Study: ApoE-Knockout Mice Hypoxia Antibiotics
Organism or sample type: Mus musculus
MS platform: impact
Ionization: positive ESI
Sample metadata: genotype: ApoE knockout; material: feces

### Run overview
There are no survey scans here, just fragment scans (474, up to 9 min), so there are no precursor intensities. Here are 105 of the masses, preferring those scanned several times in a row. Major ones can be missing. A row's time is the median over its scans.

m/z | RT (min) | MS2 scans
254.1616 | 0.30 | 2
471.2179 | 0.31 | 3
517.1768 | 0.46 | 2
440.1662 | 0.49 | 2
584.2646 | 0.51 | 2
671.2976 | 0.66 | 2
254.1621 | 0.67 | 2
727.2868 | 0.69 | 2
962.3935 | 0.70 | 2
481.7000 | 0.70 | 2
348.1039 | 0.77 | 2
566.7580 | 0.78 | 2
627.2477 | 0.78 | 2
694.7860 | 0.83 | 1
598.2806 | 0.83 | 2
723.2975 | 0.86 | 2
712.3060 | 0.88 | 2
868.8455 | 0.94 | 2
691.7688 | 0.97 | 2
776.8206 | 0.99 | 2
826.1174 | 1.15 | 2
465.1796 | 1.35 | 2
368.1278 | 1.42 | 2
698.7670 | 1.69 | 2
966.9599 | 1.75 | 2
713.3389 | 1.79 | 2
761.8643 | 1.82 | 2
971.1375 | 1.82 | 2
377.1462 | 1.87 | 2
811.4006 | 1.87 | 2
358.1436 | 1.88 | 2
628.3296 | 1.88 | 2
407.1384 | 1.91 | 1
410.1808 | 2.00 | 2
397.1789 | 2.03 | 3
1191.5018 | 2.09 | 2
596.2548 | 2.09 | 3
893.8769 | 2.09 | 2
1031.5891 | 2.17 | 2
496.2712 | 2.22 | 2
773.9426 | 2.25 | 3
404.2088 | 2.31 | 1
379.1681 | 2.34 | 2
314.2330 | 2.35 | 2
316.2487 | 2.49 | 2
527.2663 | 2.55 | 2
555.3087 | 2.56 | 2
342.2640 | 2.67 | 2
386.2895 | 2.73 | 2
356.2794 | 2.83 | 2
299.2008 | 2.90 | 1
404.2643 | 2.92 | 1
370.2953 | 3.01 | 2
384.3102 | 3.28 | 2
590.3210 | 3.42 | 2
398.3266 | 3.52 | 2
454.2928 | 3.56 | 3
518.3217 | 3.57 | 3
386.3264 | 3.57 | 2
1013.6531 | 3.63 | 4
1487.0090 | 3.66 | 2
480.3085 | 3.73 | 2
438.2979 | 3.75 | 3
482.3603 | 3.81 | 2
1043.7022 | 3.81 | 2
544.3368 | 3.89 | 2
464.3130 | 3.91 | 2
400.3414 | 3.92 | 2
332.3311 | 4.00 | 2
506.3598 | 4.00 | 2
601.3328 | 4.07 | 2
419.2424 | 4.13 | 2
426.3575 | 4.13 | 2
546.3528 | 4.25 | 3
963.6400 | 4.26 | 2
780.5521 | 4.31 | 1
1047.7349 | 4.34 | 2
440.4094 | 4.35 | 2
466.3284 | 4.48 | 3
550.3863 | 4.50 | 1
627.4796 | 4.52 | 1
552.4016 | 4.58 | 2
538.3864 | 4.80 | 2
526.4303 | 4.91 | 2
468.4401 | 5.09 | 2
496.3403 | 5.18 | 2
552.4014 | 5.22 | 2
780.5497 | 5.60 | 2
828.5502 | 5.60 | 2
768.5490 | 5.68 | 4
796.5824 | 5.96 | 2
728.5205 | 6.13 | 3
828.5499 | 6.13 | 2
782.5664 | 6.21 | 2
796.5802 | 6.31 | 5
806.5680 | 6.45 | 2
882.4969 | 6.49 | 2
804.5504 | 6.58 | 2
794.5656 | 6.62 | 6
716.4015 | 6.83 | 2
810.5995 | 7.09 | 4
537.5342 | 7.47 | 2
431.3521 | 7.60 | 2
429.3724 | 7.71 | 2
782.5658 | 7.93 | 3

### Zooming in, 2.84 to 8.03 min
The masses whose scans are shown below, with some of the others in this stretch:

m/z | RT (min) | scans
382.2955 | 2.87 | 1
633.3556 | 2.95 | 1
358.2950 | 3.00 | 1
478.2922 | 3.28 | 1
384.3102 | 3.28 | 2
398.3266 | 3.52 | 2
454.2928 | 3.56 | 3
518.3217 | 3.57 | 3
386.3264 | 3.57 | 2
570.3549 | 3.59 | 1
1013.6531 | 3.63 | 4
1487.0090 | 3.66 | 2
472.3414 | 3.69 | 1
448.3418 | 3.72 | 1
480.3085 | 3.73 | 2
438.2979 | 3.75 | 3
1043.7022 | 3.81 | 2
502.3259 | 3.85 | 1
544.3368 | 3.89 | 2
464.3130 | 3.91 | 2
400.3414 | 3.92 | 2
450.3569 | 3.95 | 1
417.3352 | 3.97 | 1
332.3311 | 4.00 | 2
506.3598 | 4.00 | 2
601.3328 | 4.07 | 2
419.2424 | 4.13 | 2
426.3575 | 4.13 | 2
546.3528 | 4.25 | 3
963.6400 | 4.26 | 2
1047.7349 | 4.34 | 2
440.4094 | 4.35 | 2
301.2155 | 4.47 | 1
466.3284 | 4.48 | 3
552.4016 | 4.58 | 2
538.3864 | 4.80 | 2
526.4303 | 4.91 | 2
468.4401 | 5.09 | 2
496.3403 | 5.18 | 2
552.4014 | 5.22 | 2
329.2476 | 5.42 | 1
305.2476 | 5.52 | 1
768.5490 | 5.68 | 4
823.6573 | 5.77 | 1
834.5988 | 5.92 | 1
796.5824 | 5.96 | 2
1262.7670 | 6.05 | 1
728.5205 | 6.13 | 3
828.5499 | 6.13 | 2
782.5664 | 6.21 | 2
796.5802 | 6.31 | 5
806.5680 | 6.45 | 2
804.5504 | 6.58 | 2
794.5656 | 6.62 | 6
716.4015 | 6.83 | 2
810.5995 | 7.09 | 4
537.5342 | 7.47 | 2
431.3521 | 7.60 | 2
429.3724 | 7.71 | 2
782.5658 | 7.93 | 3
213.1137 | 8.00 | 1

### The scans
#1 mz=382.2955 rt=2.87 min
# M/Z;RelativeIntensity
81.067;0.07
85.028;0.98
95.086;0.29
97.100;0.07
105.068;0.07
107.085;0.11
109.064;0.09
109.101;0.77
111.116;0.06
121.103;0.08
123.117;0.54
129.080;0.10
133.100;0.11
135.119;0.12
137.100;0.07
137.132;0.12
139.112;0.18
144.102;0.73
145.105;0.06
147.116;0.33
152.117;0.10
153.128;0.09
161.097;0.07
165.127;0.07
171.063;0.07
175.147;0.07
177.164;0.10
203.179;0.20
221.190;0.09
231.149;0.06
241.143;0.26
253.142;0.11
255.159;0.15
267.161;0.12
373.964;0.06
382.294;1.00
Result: Ion formula C22H40NO4+; adduct and structure open.
Peaks:
- m/z 382.294 C22H40NO4+ precursor
- m/z 255.159 C14H23O4+
- m/z 253.142 C14H21O4+
- m/z 241.143 C13H21O4+
- m/z 221.190 C15H25O+
- m/z 203.179 C15H23+
- m/z 177.164 C13H21+
- m/z 175.147 C13H19+
- m/z 165.127 C11H17O+
- m/z 161.097 C11H13O+
- m/z 153.128 C10H17O+
- m/z 147.116 C11H15+
- m/z 144.102 C7H14NO2+
- m/z 139.112 C9H15O+
- m/z 137.132 C10H17+
- m/z 123.117 C9H15+
- m/z 109.101 C8H13+
- m/z 109.064 C7H9O+
- m/z 107.085 C8H11+
- m/z 95.086 C7H11+
- m/z 85.028 C4H5O2+

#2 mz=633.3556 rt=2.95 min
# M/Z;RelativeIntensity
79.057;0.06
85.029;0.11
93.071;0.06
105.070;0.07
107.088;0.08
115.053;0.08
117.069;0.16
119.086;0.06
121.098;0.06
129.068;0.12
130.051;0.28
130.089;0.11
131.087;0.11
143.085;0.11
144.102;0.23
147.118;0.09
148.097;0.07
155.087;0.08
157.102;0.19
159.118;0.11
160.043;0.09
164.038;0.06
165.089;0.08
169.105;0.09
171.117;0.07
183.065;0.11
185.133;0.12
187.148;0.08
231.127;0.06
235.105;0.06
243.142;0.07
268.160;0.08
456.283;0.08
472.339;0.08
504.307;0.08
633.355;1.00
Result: Low-mass fragments fit 171.117 C13H15+, 159.118 C12H15+, 157.102 C12H13+, 148.097 C6H14NO3+, 144.102 C7H14NO2+, 143.085 C11H11+, 119.086 C9H11+, 105.070 C8H9+, 93.071 C7H9+, 85.029 C4H5O2+.

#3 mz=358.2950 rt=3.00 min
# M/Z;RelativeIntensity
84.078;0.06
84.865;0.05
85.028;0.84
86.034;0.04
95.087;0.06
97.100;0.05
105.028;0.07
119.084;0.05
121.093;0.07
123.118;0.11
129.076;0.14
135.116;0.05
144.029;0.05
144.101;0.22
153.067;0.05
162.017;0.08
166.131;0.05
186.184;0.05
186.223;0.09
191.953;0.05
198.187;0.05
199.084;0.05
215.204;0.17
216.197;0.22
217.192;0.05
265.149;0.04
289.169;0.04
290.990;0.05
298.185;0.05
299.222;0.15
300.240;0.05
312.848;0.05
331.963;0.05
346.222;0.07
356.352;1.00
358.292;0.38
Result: CAR 13:0, C20H39NO4, [M+H]+; acylcarnitine by its class-specific fragments.
Peaks:
- m/z 358.292 C20H40NO4+ precursor
- m/z 299.222 C17H31O4+ (C3H9N lost)
- m/z 186.223 C12H28N+
- m/z 144.101 C7H14NO2+
- m/z 135.116 C10H15+
- m/z 85.028 C4H5O2+

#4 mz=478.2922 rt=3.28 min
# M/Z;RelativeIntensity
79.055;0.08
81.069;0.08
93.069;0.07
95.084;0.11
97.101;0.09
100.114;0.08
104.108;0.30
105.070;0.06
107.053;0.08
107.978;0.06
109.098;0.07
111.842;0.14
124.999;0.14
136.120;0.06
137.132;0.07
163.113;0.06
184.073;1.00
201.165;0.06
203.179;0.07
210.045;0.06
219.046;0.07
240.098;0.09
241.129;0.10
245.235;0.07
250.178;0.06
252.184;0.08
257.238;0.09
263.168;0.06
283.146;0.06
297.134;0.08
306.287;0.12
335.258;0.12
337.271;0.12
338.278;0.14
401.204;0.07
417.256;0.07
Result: Ion formula C23H45NO7P+; adduct and structure open. Likely class: Glycerophospholipids.
Peaks:
- m/z 337.271 C21H37O3+
- m/z 335.258 C21H35O3+
- m/z 240.098 C8H19NO5P+
- m/z 203.179 C15H23+
- m/z 184.073 C5H15NO4P+
- m/z 137.132 C10H17+
- m/z 124.999 C2H6O4P+
- m/z 105.070 C8H9+
- m/z 97.101 C7H13+
- m/z 95.084 C7H11+
- m/z 93.069 C7H9+
- m/z 81.069 C6H9+
- m/z 79.055 C6H7+

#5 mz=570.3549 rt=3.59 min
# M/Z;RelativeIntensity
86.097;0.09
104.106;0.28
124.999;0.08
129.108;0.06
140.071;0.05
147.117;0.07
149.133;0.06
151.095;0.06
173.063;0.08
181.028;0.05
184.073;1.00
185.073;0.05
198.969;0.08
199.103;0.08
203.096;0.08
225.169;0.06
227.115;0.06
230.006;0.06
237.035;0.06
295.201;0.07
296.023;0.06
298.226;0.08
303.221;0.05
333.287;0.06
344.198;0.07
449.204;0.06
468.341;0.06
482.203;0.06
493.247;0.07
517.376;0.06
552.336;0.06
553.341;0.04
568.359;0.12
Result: Level 3: LPC 22:5 | C30H52NO7P | [M+H]+.
Peaks:
- m/z 344.198 C17H31NO4P+
- m/z 184.073 C5H15NO4P+
- m/z 149.133 C11H17+
- m/z 147.117 C11H15+
- m/z 140.071 C7H10NO2+
- m/z 124.999 C2H6O4P+
- m/z 104.106 C5H14NO+
- m/z 86.097 C5H12N+

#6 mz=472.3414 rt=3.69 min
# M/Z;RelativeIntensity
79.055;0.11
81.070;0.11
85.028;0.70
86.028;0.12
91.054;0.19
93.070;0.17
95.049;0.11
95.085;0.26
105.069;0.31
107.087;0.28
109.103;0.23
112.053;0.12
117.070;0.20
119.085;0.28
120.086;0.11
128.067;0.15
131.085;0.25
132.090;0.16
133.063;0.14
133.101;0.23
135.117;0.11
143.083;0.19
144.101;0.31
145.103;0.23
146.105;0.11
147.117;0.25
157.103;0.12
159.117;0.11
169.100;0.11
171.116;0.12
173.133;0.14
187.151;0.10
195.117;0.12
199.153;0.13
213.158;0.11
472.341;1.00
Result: Ion formula C29H46NO4+; adduct and structure open.
Peaks:
- m/z 472.341 C29H46NO4+ precursor
- m/z 195.117 C15H15+
- m/z 173.133 C13H17+
- m/z 171.116 C13H15+
- m/z 169.100 C13H13+
- m/z 159.117 C12H15+
- m/z 147.117 C11H15+
- m/z 144.101 C7H14NO2+
- m/z 135.117 C10H15+
- m/z 133.101 C10H13+
- m/z 131.085 C10H11+
- m/z 119.085 C9H11+
- m/z 117.070 C9H9+
- m/z 105.069 C8H9+
- m/z 95.085 C7H11+
- m/z 95.049 C6H7O+
- m/z 93.070 C7H9+
- m/z 91.054 C7H7+
- m/z 85.028 C4H5O2+
- m/z 81.070 C6H9+
- m/z 79.055 C6H7+

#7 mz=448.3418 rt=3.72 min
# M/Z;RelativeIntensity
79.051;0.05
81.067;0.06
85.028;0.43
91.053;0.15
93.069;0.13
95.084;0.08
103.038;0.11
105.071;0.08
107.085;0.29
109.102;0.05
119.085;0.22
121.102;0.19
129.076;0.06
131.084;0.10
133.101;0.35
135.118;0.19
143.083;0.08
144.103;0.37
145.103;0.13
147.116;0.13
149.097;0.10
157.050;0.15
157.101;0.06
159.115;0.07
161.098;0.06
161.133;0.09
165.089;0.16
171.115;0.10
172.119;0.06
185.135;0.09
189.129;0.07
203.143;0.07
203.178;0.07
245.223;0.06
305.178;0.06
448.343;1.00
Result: Level 3: CAR 20:4 | C27H45NO4 | [M+H]+.
Peaks:
- m/z 448.343 C27H46NO4+ precursor
- m/z 203.178 C15H23+
- m/z 203.143 C14H19O+
- m/z 161.133 C12H17+
- m/z 157.101 C12H13+
- m/z 157.050 C7H9O4+
- m/z 149.097 C10H13O+
- m/z 147.116 C11H15+
- m/z 144.103 C7H14NO2+
- m/z 135.118 C10H15+
- m/z 133.101 C10H13+
- m/z 121.102 C9H13+
- m/z 119.085 C9H11+
- m/z 109.102 C8H13+
- m/z 107.085 C8H11+
- m/z 105.071 C8H9+
- m/z 103.038 C4H7O3+
- m/z 95.084 C7H11+
- m/z 93.069 C7H9+
- m/z 91.053 C7H7+
- m/z 85.028 C4H5O2+

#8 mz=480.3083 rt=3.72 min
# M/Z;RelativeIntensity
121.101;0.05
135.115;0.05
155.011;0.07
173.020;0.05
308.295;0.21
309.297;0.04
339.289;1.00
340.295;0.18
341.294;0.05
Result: [M+H]+ of LPE 18:1, C23H46NO7P (rule-based lipid annotation).
Peaks:
- m/z 339.289 C21H39O3+
- m/z 308.295 C20H38NO+
- m/z 173.020 C3H10O6P+
- m/z 155.011 C3H8O5P+
- m/z 121.101 C9H13+

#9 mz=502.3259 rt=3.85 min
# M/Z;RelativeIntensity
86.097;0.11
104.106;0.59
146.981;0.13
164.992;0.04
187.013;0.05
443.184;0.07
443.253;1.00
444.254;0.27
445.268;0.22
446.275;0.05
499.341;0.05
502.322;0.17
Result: [M+Na]+ of C24H50NO6P. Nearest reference: LPC O-16:1; the fit is partial. (ether lysophosphatidylcholine).
Peaks:
- m/z 502.322 C24H50NNaO6P+ precursor
- m/z 445.268 C21H43NaO6P+ (C3H7N lost)
- m/z 443.253 C21H41NaO6P+ (C3H9N lost)
- m/z 146.981 C2H5NaO4P+
- m/z 104.106 C5H14NO+
- m/z 86.097 C5H12N+

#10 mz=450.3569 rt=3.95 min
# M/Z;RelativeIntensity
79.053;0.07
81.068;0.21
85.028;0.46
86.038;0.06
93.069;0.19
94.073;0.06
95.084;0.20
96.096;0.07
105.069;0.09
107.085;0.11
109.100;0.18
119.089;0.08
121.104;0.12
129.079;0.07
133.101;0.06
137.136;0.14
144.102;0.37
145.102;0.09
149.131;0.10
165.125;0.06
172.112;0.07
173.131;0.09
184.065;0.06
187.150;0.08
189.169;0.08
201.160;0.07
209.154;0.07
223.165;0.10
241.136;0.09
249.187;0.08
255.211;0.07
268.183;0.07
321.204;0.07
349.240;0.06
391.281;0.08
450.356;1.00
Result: Fragments are those of a acylcarnitine. Mass fits CAR 20:3, C27H47NO4, as [M+H]+.
Peaks:
- m/z 450.356 C27H48NO4+ precursor
- m/z 321.204 C19H29O4+
- m/z 209.154 C13H21O2+
- m/z 172.112 C12H14N+
- m/z 145.102 C11H13+
- m/z 144.102 C7H14NO2+
- m/z 133.101 C10H13+
- m/z 109.100 C8H13+
- m/z 107.085 C8H11+
- m/z 105.069 C8H9+
- m/z 93.069 C7H9+
- m/z 85.028 C4H5O2+
- m/z 79.053 C6H7+

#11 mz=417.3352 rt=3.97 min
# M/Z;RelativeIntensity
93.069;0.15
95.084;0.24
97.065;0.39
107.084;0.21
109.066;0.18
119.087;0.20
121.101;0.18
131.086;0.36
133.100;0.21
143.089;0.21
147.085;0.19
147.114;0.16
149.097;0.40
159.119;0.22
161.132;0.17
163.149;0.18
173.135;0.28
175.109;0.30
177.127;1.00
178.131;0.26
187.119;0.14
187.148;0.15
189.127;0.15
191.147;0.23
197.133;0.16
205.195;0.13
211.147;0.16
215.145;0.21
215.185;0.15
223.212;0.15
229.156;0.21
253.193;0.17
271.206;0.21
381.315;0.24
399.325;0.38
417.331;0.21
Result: Ion formula C27H45O3+; adduct and structure open. Likely class: Steroids and steroid derivatives.
Chance of each structure for C27H44O3 [M+H]+:
- Secalciferol, C=C1CCC(O)CC1=CC=C1CCCC2(C)C1CCC2C(C)CCC(O)C(C)(C)O, p=19%
- 7alpha,12alpha-dihydroxycholest-4-en-3-one, CC(C)CCCC(C)C1CCC2C3C(O)CC4=CC(=O)CCC4(C)C3CC(O)C12C, p=4%
- 7-keto-25-hydroxycholesterol, CC(CCCC(C)(C)O)C1CCC2C3C(=O)C=C4CC(O)CCC4(C)C3CCC12C, p=3%
- 7alpha,24-dihydroxycholest-4-en-3-one, CC(C)C(O)CCC(C)C1CCC2C3C(O)CC4=CC(=O)CCC4(C)C3CCC12C, p=3%
- something else, p=71%
Peaks:
- m/z 417.331 C27H45O3+ precursor
- m/z 399.325 C27H43O2+ (H2O lost)
- m/z 381.315 C27H41O+ (2 H2O lost)
- m/z 271.206 C19H27O+
- m/z 211.147 C16H19+
- m/z 205.195 C15H25+
- m/z 197.133 C15H17+
- m/z 189.127 C13H17O+
- m/z 187.148 C14H19+
- m/z 177.127 C12H17O+
- m/z 163.149 C12H19+
- m/z 161.132 C12H17+
- m/z 149.097 C10H13O+
- m/z 133.100 C10H13+
- m/z 131.086 C10H11+
- m/z 121.101 C9H13+
- m/z 109.066 C7H9O+
- m/z 97.065 C6H9O+
- m/z 93.069 C7H9+

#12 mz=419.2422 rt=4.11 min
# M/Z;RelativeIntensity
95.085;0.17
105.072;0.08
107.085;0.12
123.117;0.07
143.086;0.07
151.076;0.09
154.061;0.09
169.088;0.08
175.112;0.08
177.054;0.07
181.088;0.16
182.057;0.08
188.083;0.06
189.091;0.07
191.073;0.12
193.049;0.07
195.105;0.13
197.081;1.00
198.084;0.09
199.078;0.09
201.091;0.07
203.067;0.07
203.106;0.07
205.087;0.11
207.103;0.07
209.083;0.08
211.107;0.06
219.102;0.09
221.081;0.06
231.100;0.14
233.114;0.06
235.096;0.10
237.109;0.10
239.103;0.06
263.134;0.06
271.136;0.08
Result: Ion formula C24H35O6+; adduct and structure open. Likely class: Prenol lipids.
Peaks:
- m/z 235.096 C13H15O4+
- m/z 221.081 C12H13O4+
- m/z 219.102 C13H15O3+
- m/z 207.103 C12H15O3+
- m/z 205.087 C12H13O3+
- m/z 203.106 C13H15O2+
- m/z 201.091 C13H13O2+
- m/z 197.081 C10H13O4+
- m/z 193.049 C10H9O4+
- m/z 189.091 C12H13O2+
- m/z 177.054 C10H9O3+
- m/z 175.112 C12H15O+
- m/z 151.076 C9H11O2+
- m/z 143.086 C11H11+
- m/z 123.117 C9H15+
- m/z 107.085 C8H11+
- m/z 95.085 C7H11+

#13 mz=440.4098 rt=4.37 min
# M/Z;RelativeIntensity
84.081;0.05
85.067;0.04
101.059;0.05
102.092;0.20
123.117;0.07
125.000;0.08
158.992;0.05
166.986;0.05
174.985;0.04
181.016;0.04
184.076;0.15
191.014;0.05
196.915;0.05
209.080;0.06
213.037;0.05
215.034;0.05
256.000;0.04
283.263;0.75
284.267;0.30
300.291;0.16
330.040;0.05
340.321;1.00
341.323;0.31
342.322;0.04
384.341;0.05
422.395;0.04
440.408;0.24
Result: C27H54NO3+; most likely C27H53NO3 as [M+H]+. No structure assigned. Likely class: Fatty Acyls.
Chance of each structure for C27H53NO3 [M+H]+:
- CCCCCCCCCCCCCCCC(=O)OCCN1C(C)(C)CC(O)CC1(C)C (in silico), p=21%
- something else, p=79%
Peaks:
- m/z 440.408 C27H54NO3+ precursor
- m/z 340.321 C21H42NO2+
- m/z 300.291 C18H38NO2+
- m/z 283.263 C18H35O2+
- m/z 123.117 C9H15+
- m/z 102.092 C5H12NO+
- m/z 101.059 C5H9O2+
- m/z 84.081 C5H10N+

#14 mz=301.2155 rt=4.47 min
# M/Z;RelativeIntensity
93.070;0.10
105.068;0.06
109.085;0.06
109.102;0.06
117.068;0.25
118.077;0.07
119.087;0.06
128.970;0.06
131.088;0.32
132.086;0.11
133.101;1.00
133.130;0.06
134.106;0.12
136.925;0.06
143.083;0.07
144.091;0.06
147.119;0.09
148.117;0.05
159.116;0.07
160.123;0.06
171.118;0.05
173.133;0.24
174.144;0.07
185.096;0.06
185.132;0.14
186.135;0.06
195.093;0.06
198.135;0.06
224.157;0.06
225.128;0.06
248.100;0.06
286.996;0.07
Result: Ion formula C20H29O2+; adduct and structure open. Likely class: Prenol lipids.
Peaks:
- m/z 185.132 C14H17+
- m/z 185.096 C13H13O+
- m/z 173.133 C13H17+
- m/z 171.118 C13H15+
- m/z 159.116 C12H15+
- m/z 133.101 C10H13+
- m/z 109.102 C8H13+
- m/z 93.070 C7H9+

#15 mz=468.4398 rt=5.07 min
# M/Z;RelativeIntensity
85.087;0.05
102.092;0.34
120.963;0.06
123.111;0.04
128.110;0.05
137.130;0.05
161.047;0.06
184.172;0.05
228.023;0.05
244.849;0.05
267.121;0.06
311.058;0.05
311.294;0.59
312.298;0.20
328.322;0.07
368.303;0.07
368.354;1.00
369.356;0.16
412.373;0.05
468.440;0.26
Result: Tentatively CCCCCCCCCCCCCCCCCC(=O)OCCN1C(C)(C)CC(O)CC1(C)C or a related isomer (C29H57NO3, [M+H]+). Likely class: Fatty Acyls. This scan alone may not settle the call.
Peaks:
- m/z 468.440 C29H58NO3+ precursor
- m/z 368.354 C23H46NO2+
- m/z 328.322 C20H42NO2+
- m/z 311.294 C20H39O2+
- m/z 102.092 C5H12NO+

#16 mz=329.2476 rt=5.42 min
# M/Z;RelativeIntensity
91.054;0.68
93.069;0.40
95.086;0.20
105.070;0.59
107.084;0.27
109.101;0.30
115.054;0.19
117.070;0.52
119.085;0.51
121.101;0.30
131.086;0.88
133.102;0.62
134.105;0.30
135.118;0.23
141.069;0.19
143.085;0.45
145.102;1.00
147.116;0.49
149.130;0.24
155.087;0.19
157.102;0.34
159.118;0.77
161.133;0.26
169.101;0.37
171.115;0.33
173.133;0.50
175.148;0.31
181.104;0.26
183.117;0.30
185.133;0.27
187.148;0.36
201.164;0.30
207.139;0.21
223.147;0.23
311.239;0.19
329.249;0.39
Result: Ion formula C22H33O2+; adduct and structure open.
Peaks:
- m/z 329.249 C22H33O2+ precursor
- m/z 207.139 C13H19O2+
- m/z 201.164 C15H21+
- m/z 187.148 C14H19+
- m/z 185.133 C14H17+
- m/z 183.117 C14H15+
- m/z 175.148 C13H19+
- m/z 173.133 C13H17+
- m/z 169.101 C13H13+
- m/z 161.133 C12H17+
- m/z 157.102 C12H13+
- m/z 147.116 C11H15+
- m/z 145.102 C11H13+
- m/z 143.085 C11H11+
- m/z 141.069 C11H9+
- m/z 131.086 C10H11+
- m/z 121.101 C9H13+
- m/z 119.085 C9H11+
- m/z 117.070 C9H9+
- m/z 115.054 C9H7+
- m/z 109.101 C8H13+
- m/z 105.070 C8H9+
- m/z 95.086 C7H11+
- m/z 93.069 C7H9+
- m/z 91.054 C7H7+

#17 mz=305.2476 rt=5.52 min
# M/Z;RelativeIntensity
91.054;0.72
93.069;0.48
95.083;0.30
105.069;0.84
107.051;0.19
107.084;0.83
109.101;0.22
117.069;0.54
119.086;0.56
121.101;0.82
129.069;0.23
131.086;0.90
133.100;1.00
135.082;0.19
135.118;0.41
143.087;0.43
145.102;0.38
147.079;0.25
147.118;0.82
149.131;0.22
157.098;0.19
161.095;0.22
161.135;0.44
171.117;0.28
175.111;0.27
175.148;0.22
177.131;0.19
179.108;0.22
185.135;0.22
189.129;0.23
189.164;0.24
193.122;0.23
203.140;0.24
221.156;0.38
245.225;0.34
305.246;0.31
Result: Ion formula C20H33O2+; adduct and structure open.
Peaks:
- m/z 305.246 C20H33O2+ precursor
- m/z 245.225 C18H29+ (C2H4O2 lost)
- m/z 193.122 C12H17O2+
- m/z 189.164 C14H21+
- m/z 175.148 C13H19+
- m/z 175.111 C12H15O+
- m/z 161.095 C11H13O+
- m/z 149.131 C11H17+
- m/z 147.079 C10H11O+
- m/z 145.102 C11H13+
- m/z 135.118 C10H15+
- m/z 133.100 C10H13+
- m/z 131.086 C10H11+
- m/z 129.069 C10H9+
- m/z 121.101 C9H13+
- m/z 119.086 C9H11+
- m/z 117.069 C9H9+
- m/z 109.101 C8H13+
- m/z 105.069 C8H9+
- m/z 93.069 C7H9+
- m/z 91.054 C7H7+

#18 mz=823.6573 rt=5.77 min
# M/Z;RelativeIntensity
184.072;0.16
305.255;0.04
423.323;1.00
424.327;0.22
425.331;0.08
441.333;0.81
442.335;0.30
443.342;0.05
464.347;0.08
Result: Ion formula C54H88NaO4+; adduct and structure open. Likely class: Steroids and steroid derivatives.

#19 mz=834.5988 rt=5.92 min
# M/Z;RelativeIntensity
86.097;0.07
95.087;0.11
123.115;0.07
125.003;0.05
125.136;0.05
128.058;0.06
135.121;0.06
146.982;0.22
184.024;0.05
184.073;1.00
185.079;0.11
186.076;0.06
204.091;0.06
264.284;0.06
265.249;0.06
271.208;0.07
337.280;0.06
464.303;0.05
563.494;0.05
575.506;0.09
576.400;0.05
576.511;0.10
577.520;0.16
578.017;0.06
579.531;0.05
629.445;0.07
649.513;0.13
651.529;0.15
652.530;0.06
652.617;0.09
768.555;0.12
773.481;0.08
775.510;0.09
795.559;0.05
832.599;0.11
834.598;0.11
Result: C48H85NO8P+; most likely C48H84NO8P as [M+H]+. No structure assigned. Likely class: Glycerophospholipids.
Peaks:
- m/z 834.598 C48H85NO8P+ precursor
- m/z 768.555 C43H79NO8P+ (C5H6 lost)
- m/z 649.513 C36H74O7P+
- m/z 579.531 C37H71O4+
- m/z 577.520 C37H69O4+
- m/z 576.400 C30H59NO7P+
- m/z 184.073 C5H15NO4P+
- m/z 184.024 C7H6NO5+
- m/z 86.097 C5H12N+

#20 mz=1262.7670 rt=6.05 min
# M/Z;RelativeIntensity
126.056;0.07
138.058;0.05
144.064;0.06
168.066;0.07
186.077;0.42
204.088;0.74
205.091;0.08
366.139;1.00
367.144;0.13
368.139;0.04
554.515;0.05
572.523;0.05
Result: Low-mass fragments fit 168.066 C8H10NO3+, 126.056 C6H8NO2+.

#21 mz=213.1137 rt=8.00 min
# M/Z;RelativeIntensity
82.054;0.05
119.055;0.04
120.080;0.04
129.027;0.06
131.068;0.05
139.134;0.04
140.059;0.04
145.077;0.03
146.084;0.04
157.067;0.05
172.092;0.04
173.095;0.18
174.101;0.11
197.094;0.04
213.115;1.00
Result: Best ion formula, uncertain: C12H13N4+. This scan alone may not settle the call.

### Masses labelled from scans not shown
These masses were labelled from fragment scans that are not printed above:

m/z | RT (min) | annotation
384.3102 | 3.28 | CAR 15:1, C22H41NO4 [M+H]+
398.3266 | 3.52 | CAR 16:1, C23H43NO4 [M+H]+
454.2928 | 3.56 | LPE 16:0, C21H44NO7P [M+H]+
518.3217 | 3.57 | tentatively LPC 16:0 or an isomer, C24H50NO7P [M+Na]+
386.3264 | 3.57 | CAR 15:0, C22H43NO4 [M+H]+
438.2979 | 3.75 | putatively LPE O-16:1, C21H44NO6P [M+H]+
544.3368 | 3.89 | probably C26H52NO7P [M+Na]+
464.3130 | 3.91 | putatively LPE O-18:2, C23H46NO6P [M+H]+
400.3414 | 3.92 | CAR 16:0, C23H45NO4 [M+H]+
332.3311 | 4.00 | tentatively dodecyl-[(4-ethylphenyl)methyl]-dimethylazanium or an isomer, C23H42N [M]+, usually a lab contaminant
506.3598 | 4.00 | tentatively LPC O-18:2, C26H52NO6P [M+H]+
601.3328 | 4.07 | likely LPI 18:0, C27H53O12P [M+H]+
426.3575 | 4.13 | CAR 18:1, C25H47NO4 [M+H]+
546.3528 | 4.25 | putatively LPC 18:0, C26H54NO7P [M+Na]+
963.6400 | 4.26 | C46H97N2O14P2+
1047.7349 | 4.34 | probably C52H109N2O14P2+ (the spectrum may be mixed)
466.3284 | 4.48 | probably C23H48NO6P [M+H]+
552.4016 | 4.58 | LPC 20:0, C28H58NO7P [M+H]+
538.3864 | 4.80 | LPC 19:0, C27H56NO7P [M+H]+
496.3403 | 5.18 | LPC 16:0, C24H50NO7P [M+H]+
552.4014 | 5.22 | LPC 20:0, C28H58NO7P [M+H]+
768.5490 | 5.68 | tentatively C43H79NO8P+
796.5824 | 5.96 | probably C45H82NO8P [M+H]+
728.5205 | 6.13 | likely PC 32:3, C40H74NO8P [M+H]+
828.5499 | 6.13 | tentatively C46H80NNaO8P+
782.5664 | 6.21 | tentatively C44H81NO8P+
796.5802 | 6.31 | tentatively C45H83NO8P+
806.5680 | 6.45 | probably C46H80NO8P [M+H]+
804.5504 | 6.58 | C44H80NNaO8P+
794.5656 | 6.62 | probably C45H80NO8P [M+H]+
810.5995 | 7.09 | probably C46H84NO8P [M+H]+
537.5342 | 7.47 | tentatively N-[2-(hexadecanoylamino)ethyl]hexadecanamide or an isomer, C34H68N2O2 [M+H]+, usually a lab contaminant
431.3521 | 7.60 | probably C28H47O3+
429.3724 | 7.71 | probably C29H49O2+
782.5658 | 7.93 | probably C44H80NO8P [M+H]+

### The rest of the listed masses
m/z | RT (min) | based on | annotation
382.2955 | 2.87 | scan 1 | C22H40NO4+
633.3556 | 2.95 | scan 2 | unknown
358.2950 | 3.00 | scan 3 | CAR 13:0, C20H39NO4 [M+H]+
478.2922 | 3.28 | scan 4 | C23H45NO7P+
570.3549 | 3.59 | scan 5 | LPC 22:5, C30H52NO7P [M+H]+
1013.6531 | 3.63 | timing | probably [2M+Na]+ of the molecule that gives 518.3217 (tentatively LPC 16:0 or an isomer)
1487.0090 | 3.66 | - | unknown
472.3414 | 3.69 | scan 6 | C29H46NO4+
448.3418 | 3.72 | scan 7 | CAR 20:4, C27H45NO4 [M+H]+
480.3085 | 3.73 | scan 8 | LPE 18:1, C23H46NO7P [M+H]+
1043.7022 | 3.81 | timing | probably [2M+H]+ of the molecule that gives 544.3368 (C26H52NO7P)
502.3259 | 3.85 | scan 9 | tentatively LPC O-16:1 or an isomer, C24H50NO6P [M+Na]+
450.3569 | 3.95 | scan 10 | CAR 20:3, C27H47NO4 [M+H]+
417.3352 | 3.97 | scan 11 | C27H45O3+
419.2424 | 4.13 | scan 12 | C24H35O6+
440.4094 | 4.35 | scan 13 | probably C27H53NO3 [M+H]+
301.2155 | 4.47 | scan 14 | C20H29O2+
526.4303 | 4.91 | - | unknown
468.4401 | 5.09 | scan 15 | tentatively CCCCCCCCCCCCCCCCCC(=O)OCCN1C(C)(C)CC(O)CC1(C)C or an isomer, C29H57NO3 [M+H]+, usually a lab contaminant
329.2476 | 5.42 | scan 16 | C22H33O2+
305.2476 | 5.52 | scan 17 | C20H33O2+
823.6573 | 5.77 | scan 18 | C54H88NaO4+
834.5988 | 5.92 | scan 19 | probably C48H84NO8P [M+H]+
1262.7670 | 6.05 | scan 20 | unknown
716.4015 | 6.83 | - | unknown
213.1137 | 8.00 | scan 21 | tentatively C12H13N4+

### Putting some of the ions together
- At 3.57 min, 2 masses probably come from one molecule, tentatively LPC 16:0 or an isomer (C24H50NO7P): 518.3217 [M+Na]+ and 1013.6531 [2M+Na]+.
- At 3.89 min, 2 masses probably come from one molecule, C26H52NO7P: 544.3368 [M+Na]+ and 1043.7022 [2M+H]+.